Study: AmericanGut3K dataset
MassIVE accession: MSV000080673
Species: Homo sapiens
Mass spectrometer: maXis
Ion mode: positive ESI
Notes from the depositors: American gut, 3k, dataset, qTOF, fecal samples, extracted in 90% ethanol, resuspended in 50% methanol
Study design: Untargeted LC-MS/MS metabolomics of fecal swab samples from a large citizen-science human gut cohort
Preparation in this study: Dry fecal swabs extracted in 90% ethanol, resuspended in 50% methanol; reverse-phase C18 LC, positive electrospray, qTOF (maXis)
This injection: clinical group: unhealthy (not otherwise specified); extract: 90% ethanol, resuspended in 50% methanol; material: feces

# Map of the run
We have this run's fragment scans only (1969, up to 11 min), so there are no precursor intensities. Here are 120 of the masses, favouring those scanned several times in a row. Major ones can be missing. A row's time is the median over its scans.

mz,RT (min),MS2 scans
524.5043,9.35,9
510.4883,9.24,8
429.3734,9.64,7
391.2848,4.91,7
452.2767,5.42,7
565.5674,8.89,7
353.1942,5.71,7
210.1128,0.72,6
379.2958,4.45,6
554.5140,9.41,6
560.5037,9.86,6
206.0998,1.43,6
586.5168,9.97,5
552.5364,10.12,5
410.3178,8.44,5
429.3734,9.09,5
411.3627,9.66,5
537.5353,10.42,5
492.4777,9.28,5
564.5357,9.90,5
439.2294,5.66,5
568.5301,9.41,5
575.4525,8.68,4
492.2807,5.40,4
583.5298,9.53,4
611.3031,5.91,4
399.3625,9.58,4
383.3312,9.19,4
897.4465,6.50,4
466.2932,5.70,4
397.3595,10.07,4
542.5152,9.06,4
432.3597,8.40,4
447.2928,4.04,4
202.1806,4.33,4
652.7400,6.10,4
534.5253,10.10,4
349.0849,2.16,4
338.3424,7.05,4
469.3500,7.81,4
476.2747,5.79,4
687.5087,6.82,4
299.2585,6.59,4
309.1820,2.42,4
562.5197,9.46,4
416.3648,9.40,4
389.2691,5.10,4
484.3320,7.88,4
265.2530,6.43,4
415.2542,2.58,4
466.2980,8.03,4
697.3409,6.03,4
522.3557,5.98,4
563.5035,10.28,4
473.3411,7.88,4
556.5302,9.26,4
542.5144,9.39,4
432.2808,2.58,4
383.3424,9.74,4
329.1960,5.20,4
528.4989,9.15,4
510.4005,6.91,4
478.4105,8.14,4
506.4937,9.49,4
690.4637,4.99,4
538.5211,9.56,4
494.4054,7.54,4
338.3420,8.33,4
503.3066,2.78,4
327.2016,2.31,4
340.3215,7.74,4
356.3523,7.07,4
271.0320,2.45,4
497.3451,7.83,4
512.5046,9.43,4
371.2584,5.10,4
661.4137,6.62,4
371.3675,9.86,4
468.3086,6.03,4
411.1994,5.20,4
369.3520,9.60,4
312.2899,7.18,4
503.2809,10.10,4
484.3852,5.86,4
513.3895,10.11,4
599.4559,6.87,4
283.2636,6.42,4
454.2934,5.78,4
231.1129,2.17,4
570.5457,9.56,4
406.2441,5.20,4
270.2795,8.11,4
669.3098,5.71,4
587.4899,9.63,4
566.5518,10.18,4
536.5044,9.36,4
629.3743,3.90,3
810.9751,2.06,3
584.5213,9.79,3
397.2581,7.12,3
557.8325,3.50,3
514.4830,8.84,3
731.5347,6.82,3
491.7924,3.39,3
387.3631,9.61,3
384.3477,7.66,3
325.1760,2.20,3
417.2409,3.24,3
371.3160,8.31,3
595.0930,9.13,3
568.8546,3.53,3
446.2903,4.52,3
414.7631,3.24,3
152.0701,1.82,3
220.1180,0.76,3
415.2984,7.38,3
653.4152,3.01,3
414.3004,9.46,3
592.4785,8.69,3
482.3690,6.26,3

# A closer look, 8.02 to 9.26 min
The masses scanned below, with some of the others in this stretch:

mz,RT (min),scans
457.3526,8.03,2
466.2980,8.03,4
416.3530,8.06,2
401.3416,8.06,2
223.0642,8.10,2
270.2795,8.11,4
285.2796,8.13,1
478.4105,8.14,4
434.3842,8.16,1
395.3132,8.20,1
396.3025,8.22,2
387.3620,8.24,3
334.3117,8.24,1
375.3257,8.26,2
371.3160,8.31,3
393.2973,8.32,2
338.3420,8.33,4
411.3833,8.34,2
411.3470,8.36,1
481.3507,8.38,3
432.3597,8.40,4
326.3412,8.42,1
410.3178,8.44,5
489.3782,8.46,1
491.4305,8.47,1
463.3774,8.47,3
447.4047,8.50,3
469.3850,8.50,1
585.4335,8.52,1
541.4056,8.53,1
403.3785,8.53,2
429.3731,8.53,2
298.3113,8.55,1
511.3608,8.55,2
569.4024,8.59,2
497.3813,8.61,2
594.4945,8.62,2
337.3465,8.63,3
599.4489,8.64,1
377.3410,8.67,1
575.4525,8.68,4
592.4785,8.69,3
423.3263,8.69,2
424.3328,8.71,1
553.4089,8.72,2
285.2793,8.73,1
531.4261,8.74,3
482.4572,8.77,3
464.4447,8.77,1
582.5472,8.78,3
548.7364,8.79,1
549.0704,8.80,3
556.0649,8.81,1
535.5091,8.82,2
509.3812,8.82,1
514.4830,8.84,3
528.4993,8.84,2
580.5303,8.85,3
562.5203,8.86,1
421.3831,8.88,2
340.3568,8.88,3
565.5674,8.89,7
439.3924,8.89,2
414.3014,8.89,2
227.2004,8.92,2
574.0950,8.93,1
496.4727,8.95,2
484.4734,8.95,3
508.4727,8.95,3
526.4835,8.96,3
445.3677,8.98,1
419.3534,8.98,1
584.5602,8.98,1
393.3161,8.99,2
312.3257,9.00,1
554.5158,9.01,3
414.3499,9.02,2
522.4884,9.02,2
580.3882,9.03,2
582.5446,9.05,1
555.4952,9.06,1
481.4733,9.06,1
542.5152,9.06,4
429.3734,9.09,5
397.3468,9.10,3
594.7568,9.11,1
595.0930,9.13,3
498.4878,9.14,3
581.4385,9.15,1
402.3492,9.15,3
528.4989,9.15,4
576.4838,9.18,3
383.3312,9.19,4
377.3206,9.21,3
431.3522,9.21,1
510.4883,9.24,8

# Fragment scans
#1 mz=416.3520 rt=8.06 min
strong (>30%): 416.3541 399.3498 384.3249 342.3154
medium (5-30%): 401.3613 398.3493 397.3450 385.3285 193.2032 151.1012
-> The ion is C27H46NO2+.

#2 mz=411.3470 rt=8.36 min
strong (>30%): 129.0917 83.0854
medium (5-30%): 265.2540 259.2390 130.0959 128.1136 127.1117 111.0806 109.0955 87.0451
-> Ion C25H47O4+, likely [M+H]+ of C25H46O4; structure open. (p = 0.78)

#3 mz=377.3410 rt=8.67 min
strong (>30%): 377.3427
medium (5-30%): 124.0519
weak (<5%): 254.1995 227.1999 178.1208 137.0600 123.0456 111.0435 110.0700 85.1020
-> Ion C25H45O2+, likely [M+H]+ of C25H44O2; structure open. (p = 0.76).
Possible structures for C25H44O2 [M+H]+ (probability): 5-Nonadecylresorcinol, CCCCCCCCCCCCCCCCCCCc1cc(O)cc(O)c1 0.36 | 4-nonadecylbenzene-1,3-diol, CCCCCCCCCCCCCCCCCCCc1ccc(O)cc1O 0.11 | 4-nonadecoxyphenol, CCCCCCCCCCCCCCCCCCCOc1ccc(O)cc1 0.07 | 5-decyl-2-nonylbenzene-1,3-diol, CCCCCCCCCCc1cc(O)c(CCCCCCCCC)c(O)c1 0.05 | 2-(5-pentyltetradecyl)benzene-1,3-diol, CCCCCCCCCC(CCCCC)CCCCc1c(O)cccc1O 0.03 | none of these 0.38

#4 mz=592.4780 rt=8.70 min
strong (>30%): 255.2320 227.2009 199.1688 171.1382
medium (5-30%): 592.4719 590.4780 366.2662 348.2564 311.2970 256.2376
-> Ion C32H66NO8+, likely [M+NH4]+ of C32H62O8; structure open. (p = 0.90).
Possible structures for C32H62O8 [M+NH4]+ (probability): CCCCCCCCCCCCCC(=O)OCCOCCOCCOCCOCCOC(=O)CCCCCCC (in silico) 0.20 | CCCCCCCCCCCC(=O)OCCOCCOCCOCCOCCOC(=O)CCCCCCCCC 0.04 | none of these 0.76

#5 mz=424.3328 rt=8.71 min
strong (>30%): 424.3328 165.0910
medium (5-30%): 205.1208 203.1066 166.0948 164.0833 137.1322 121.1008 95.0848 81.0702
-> Fragments with one fitting formula: 137.1322 C10H17+, 121.1008 C9H13+, 81.0702 C6H9+.

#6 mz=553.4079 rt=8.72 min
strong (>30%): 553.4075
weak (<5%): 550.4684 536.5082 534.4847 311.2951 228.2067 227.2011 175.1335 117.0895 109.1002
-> Best ion formula, uncertain: C30H58NaO7+. This ion alone may not settle the call.

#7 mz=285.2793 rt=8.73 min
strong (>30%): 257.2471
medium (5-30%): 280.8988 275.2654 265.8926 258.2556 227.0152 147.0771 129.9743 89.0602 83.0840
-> Best ion formula, uncertain: C18H37O2+. Possibly formed in the source. (p = 0.88)

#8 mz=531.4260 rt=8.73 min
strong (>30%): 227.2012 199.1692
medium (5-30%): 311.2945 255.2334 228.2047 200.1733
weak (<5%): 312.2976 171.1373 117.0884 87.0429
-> Best ion formula, uncertain: C30H59O7+. (p = 0.59).
Possible structures for C30H58O7 [M+H]+ (probability): CCCCCCCCCCCC(=O)OCCOCCOCCOCCOC(=O)CCCCCCCCC 0.48 | none of these 0.52

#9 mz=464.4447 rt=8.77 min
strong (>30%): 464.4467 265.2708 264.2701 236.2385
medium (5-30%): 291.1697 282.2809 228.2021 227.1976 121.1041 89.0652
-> The ion is C30H58NO2+. A better scan would help confirm this.

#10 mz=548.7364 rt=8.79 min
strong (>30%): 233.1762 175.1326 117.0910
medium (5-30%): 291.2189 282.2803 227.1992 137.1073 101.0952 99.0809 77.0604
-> Fragments with one fitting formula: 137.1073 C8H13N2+, 117.0910 C6H13O2+, 99.0809 C6H11O+.

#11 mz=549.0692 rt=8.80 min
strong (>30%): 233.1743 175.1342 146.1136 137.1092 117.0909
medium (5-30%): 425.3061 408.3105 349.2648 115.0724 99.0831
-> Fragments with one fitting formula: 117.0909 C6H13O2+.

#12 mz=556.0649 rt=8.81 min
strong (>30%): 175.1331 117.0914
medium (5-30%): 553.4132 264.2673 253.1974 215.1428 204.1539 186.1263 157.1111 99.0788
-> Fragments with one fitting formula: 117.0914 C6H13O2+.

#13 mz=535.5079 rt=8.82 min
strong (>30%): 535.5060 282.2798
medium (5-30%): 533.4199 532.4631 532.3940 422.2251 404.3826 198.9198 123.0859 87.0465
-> No annotation.

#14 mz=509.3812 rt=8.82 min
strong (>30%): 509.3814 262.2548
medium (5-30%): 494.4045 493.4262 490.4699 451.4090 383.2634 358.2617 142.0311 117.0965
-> Best ion formula, uncertain: C28H54NaO6+. This ion alone may not settle the call.

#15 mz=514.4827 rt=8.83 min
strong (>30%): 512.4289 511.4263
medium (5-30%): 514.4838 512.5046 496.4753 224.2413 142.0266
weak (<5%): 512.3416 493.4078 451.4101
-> Best ion formula, uncertain: C31H64NO4+. Some main peaks are unassigned, so the spectrum may be mixed.

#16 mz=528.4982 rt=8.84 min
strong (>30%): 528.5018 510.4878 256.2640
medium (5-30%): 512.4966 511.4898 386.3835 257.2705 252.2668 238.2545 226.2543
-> Likely the lipid Cer 32:0;O3 (C32H65NO4, [M+H]+). (p = 0.75)

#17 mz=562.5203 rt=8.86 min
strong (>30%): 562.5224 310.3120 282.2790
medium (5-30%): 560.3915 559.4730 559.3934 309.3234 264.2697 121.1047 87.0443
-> Best ion formula, uncertain: C36H68NO3+.

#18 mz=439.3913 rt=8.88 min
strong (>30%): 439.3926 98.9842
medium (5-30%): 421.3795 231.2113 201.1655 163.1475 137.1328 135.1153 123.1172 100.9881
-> Ranked ion formulas (unconfirmed): C29H52NaO+ 0.17. Fragments with one fitting formula: 137.1328 C10H17+, 123.1172 C9H15+.

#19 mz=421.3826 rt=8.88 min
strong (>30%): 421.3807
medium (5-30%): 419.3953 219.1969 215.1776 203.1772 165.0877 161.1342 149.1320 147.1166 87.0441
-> Fragments with one fitting formula: 147.1166 C11H15+, 87.0441 C4H7O2+.

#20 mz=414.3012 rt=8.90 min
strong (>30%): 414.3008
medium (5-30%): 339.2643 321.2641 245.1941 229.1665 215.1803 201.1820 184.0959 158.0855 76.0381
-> Best ion formula, uncertain: C26H40NO3+. A better scan would help confirm this.

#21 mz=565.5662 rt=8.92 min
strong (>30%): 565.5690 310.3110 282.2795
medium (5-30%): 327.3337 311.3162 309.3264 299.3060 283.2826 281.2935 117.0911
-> [M+H]+ of C36H72N2O2; probably N-[2-(hexadecanoylamino)ethyl]octadecanamide, CCCCCCCCCCCCCCCCCC(=O)NCCNC(=O)CCCCCCCCCCCCCCC or a near isomer. (p = 0.77) Class: Fatty Acyls.

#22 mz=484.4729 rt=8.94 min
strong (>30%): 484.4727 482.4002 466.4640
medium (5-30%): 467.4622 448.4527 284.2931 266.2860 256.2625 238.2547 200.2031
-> Ion C30H62NO3+, likely [M+H]+ of C30H61NO3; structure open.

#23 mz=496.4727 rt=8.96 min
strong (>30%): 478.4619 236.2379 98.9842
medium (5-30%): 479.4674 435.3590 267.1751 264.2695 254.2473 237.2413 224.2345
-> Likely the lipid Cer 31:1;O2 (C31H61NO3, [M+H]+). (p = 0.75)

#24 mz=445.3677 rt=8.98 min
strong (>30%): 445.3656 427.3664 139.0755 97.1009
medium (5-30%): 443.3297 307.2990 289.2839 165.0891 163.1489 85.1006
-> Best ion formula, uncertain: C29H49O3+.

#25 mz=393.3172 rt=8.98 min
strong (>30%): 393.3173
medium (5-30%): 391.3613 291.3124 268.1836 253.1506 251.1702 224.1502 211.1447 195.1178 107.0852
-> Fragments with one fitting formula: 107.0852 C8H11+.

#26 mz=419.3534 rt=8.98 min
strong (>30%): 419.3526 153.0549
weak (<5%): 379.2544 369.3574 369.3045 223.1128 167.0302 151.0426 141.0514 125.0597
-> Ion C27H47O3+, likely [M+H]+ of C27H46O3; structure open. A better scan would help confirm this. (p = 0.76)

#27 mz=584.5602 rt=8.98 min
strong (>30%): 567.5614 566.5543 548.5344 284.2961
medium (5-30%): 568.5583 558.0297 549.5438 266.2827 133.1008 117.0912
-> Best ion formula, uncertain: C36H74NO4+.

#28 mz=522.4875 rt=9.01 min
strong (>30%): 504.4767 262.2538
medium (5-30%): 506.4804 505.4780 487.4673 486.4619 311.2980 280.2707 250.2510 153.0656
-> Ranked ion formulas (unconfirmed): C33H64NO3+ 0.79. The first would be C33H63NO3 as [M+H]+. Precursor loses H2O to 504.4767.

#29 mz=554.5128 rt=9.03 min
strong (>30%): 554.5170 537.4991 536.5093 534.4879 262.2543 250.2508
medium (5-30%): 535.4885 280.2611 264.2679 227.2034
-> The ion is C34H68NO4+. A better scan would help confirm this.

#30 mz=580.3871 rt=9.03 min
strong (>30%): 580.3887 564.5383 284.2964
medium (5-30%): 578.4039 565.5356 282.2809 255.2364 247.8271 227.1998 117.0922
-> No annotation.

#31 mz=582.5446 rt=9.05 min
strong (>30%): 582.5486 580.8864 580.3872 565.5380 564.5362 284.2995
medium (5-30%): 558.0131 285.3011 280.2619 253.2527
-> Best ion formula, uncertain: C36H72NO4+.

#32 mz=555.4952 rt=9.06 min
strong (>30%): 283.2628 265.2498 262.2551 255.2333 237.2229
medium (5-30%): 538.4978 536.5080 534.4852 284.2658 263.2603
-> No annotation.

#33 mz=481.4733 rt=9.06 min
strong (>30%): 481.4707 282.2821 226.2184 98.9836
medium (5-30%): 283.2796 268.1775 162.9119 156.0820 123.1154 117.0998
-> The ion is C30H61N2O2+. A better scan would help confirm this.

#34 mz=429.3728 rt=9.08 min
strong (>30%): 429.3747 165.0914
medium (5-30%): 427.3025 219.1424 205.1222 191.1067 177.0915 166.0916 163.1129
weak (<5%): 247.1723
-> The ion is C29H49O2+. A better scan would help confirm this. (p = 0.94)

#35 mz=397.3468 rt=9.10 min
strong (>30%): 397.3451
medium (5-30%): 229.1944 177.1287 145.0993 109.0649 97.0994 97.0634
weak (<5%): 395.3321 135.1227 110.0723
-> Best ion formula, uncertain: C28H45O+.

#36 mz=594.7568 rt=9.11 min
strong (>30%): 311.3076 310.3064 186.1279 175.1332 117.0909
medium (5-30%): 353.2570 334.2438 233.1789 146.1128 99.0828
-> Fragments with one fitting formula: 117.0909 C6H13O2+.

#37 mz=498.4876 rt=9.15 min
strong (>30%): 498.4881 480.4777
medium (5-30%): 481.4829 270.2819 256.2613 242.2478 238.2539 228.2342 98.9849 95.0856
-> Ion C31H64NO3+, likely [M+H]+ of C31H63NO3; structure open. A better scan would help confirm this. (p = 0.77)

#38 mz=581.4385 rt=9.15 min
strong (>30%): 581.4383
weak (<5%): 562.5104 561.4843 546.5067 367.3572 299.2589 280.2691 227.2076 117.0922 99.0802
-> Best ion formula, uncertain: C32H62NaO7+. A better scan would help confirm this.

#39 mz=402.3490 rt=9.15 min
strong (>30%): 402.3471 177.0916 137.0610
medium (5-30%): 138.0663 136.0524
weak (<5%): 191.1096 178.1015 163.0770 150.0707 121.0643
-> Fragments with one fitting formula: 138.0663 C6H8N3O+.

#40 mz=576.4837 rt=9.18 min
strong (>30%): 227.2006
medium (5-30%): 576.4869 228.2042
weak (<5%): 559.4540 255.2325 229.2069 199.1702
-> [M+NH4]+ of C32H62O7; a weak lead is CCCCCCCCCCCC(=O)OCCOCCOCCOCCOC(=O)CCCCCCCCCCC or something close to it. (p = 0.66) Class: Glycerolipids.

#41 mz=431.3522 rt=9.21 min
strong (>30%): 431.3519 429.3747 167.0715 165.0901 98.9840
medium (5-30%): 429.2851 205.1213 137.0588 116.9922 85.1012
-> Best ion formula, uncertain: C28H47O3+. A better scan would help confirm this. Some main peaks are unassigned, so the spectrum may be mixed.

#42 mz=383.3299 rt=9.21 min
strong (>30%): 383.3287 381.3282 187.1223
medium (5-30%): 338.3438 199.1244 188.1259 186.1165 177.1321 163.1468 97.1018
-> Fragments with one fitting formula: 97.1018 C7H13+.

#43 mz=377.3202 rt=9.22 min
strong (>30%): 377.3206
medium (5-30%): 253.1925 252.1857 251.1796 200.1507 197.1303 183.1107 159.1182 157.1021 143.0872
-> Best ion formula, uncertain: C28H41+.

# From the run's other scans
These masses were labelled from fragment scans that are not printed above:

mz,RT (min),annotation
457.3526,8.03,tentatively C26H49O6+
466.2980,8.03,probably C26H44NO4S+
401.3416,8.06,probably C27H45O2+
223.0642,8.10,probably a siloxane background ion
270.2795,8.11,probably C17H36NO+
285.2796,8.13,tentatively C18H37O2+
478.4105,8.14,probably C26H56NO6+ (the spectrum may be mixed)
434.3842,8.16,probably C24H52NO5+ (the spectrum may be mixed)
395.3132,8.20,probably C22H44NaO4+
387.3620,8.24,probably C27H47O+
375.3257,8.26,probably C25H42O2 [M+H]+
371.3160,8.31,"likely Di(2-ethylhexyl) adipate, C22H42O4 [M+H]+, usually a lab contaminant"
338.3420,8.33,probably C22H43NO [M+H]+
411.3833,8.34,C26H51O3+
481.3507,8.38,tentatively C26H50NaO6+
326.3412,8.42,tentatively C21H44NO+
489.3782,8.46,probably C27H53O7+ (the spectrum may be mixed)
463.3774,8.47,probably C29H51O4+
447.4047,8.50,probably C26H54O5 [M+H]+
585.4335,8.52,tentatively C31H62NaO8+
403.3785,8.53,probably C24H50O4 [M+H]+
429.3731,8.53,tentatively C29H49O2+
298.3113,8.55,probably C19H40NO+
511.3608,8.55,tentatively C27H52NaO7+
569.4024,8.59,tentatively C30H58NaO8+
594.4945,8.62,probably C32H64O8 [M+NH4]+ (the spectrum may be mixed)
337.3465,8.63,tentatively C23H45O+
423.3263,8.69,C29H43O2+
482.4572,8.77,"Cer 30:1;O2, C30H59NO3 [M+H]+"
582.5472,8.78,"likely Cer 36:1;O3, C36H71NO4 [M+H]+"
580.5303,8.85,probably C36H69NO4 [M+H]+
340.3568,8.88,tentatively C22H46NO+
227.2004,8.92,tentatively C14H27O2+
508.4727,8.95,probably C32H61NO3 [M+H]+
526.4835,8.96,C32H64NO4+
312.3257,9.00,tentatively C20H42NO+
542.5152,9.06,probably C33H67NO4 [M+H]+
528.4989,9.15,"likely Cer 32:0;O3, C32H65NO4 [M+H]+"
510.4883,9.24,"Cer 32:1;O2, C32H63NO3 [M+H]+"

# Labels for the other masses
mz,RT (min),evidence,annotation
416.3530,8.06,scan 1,probably C27H46NO2+
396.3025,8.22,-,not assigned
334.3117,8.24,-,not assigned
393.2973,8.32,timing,"probably [M+Na]+ of the molecule that gives 371.3160 (likely Di(2-ethylhexyl) adipate), usually a lab contaminant"
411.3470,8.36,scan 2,probably C25H46O4 [M+H]+
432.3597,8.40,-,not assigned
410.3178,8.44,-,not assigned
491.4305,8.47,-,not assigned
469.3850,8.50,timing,probably [M+Na]+ of the molecule that gives 447.4047 (C26H54O5)
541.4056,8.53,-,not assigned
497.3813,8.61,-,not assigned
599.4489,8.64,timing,probably [M+Na]+ of the molecule that gives 594.4945 (C32H64O8)
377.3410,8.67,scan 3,probably C25H44O2 [M+H]+
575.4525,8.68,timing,probably [M+H]+ of the molecule that gives 592.4785 (C32H62O8)
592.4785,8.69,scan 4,probably C32H62O8 [M+NH4]+
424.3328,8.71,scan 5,not assigned
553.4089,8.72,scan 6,tentatively C30H58NaO7+
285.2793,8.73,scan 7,tentatively C18H37O2+
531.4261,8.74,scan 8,tentatively C30H59O7+
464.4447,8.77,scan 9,probably C30H58NO2+
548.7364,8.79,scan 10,not assigned
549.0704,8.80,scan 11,not assigned
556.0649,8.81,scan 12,not assigned
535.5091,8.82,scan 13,not assigned
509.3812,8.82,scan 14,tentatively C28H54NaO6+
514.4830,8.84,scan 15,tentatively C31H64NO4+ (the spectrum may be mixed)
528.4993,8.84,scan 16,"likely Cer 32:0;O3, C32H65NO4 [M+H]+"
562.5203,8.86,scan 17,tentatively C36H68NO3+
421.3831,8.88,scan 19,not assigned
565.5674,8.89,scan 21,"likely N-[2-(hexadecanoylamino)ethyl]octadecanamide or an isomer, C36H72N2O2 [M+H]+, usually a lab contaminant"
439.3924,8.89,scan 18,not assigned
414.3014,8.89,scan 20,tentatively C26H40NO3+
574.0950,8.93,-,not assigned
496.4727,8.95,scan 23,"likely Cer 31:1;O2, C31H61NO3 [M+H]+"
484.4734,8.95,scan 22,probably C30H61NO3 [M+H]+
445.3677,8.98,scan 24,tentatively C29H49O3+
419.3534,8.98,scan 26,probably C27H46O3 [M+H]+
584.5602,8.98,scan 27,tentatively C36H74NO4+
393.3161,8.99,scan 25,not assigned
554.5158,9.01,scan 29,probably C34H68NO4+
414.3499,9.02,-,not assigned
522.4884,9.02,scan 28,not assigned
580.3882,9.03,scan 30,not assigned
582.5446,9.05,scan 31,tentatively C36H72NO4+
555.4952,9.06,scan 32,not assigned
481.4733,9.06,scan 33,probably C30H61N2O2+
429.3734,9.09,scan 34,probably C29H49O2+
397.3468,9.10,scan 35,tentatively C28H45O+
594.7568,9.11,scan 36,not assigned
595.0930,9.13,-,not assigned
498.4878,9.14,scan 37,probably C31H63NO3 [M+H]+
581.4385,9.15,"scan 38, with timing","probably [M+Na]+ of the molecule that gives 576.4838 (C32H62O7), usually a lab contaminant"
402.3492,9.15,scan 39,not assigned
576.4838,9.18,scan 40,"tentatively CCCCCCCCCCCC(=O)OCCOCCOCCOCCOC(=O)CCCCCCCCCCC or an isomer, C32H62O7 [M+NH4]+, usually a lab contaminant"
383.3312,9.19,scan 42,not assigned
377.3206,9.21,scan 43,tentatively C28H41+
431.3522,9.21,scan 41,tentatively C28H47O3+ (the spectrum may be mixed)

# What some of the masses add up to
- At 8.31 min, 2 masses probably come from one molecule, likely Di(2-ethylhexyl) adipate (C22H42O4), usually a lab contaminant: 371.3160 [M+H]+ and 393.2973 [M+Na]+.
- At 8.50 min, 2 masses probably come from one molecule, C26H54O5: 447.4047 [M+H]+ and 469.3850 [M+Na]+.
- At 8.62 min, 2 masses probably come from one molecule, C32H64O8: 594.4945 [M+NH4]+ and 599.4489 [M+Na]+.
- At 8.69 min, 2 masses probably come from one molecule, C32H62O8: 592.4785 [M+NH4]+ and 575.4525 [M+H]+.
- At 9.18 min, 2 masses probably come from one molecule, tentatively CCCCCCCCCCCC(=O)OCCOCCOCCOCCOC(=O)CCCCCCCCCCC or an isomer (C32H62O7), usually a lab contaminant: 576.4838 [M+NH4]+ and 581.4385 [M+Na]+.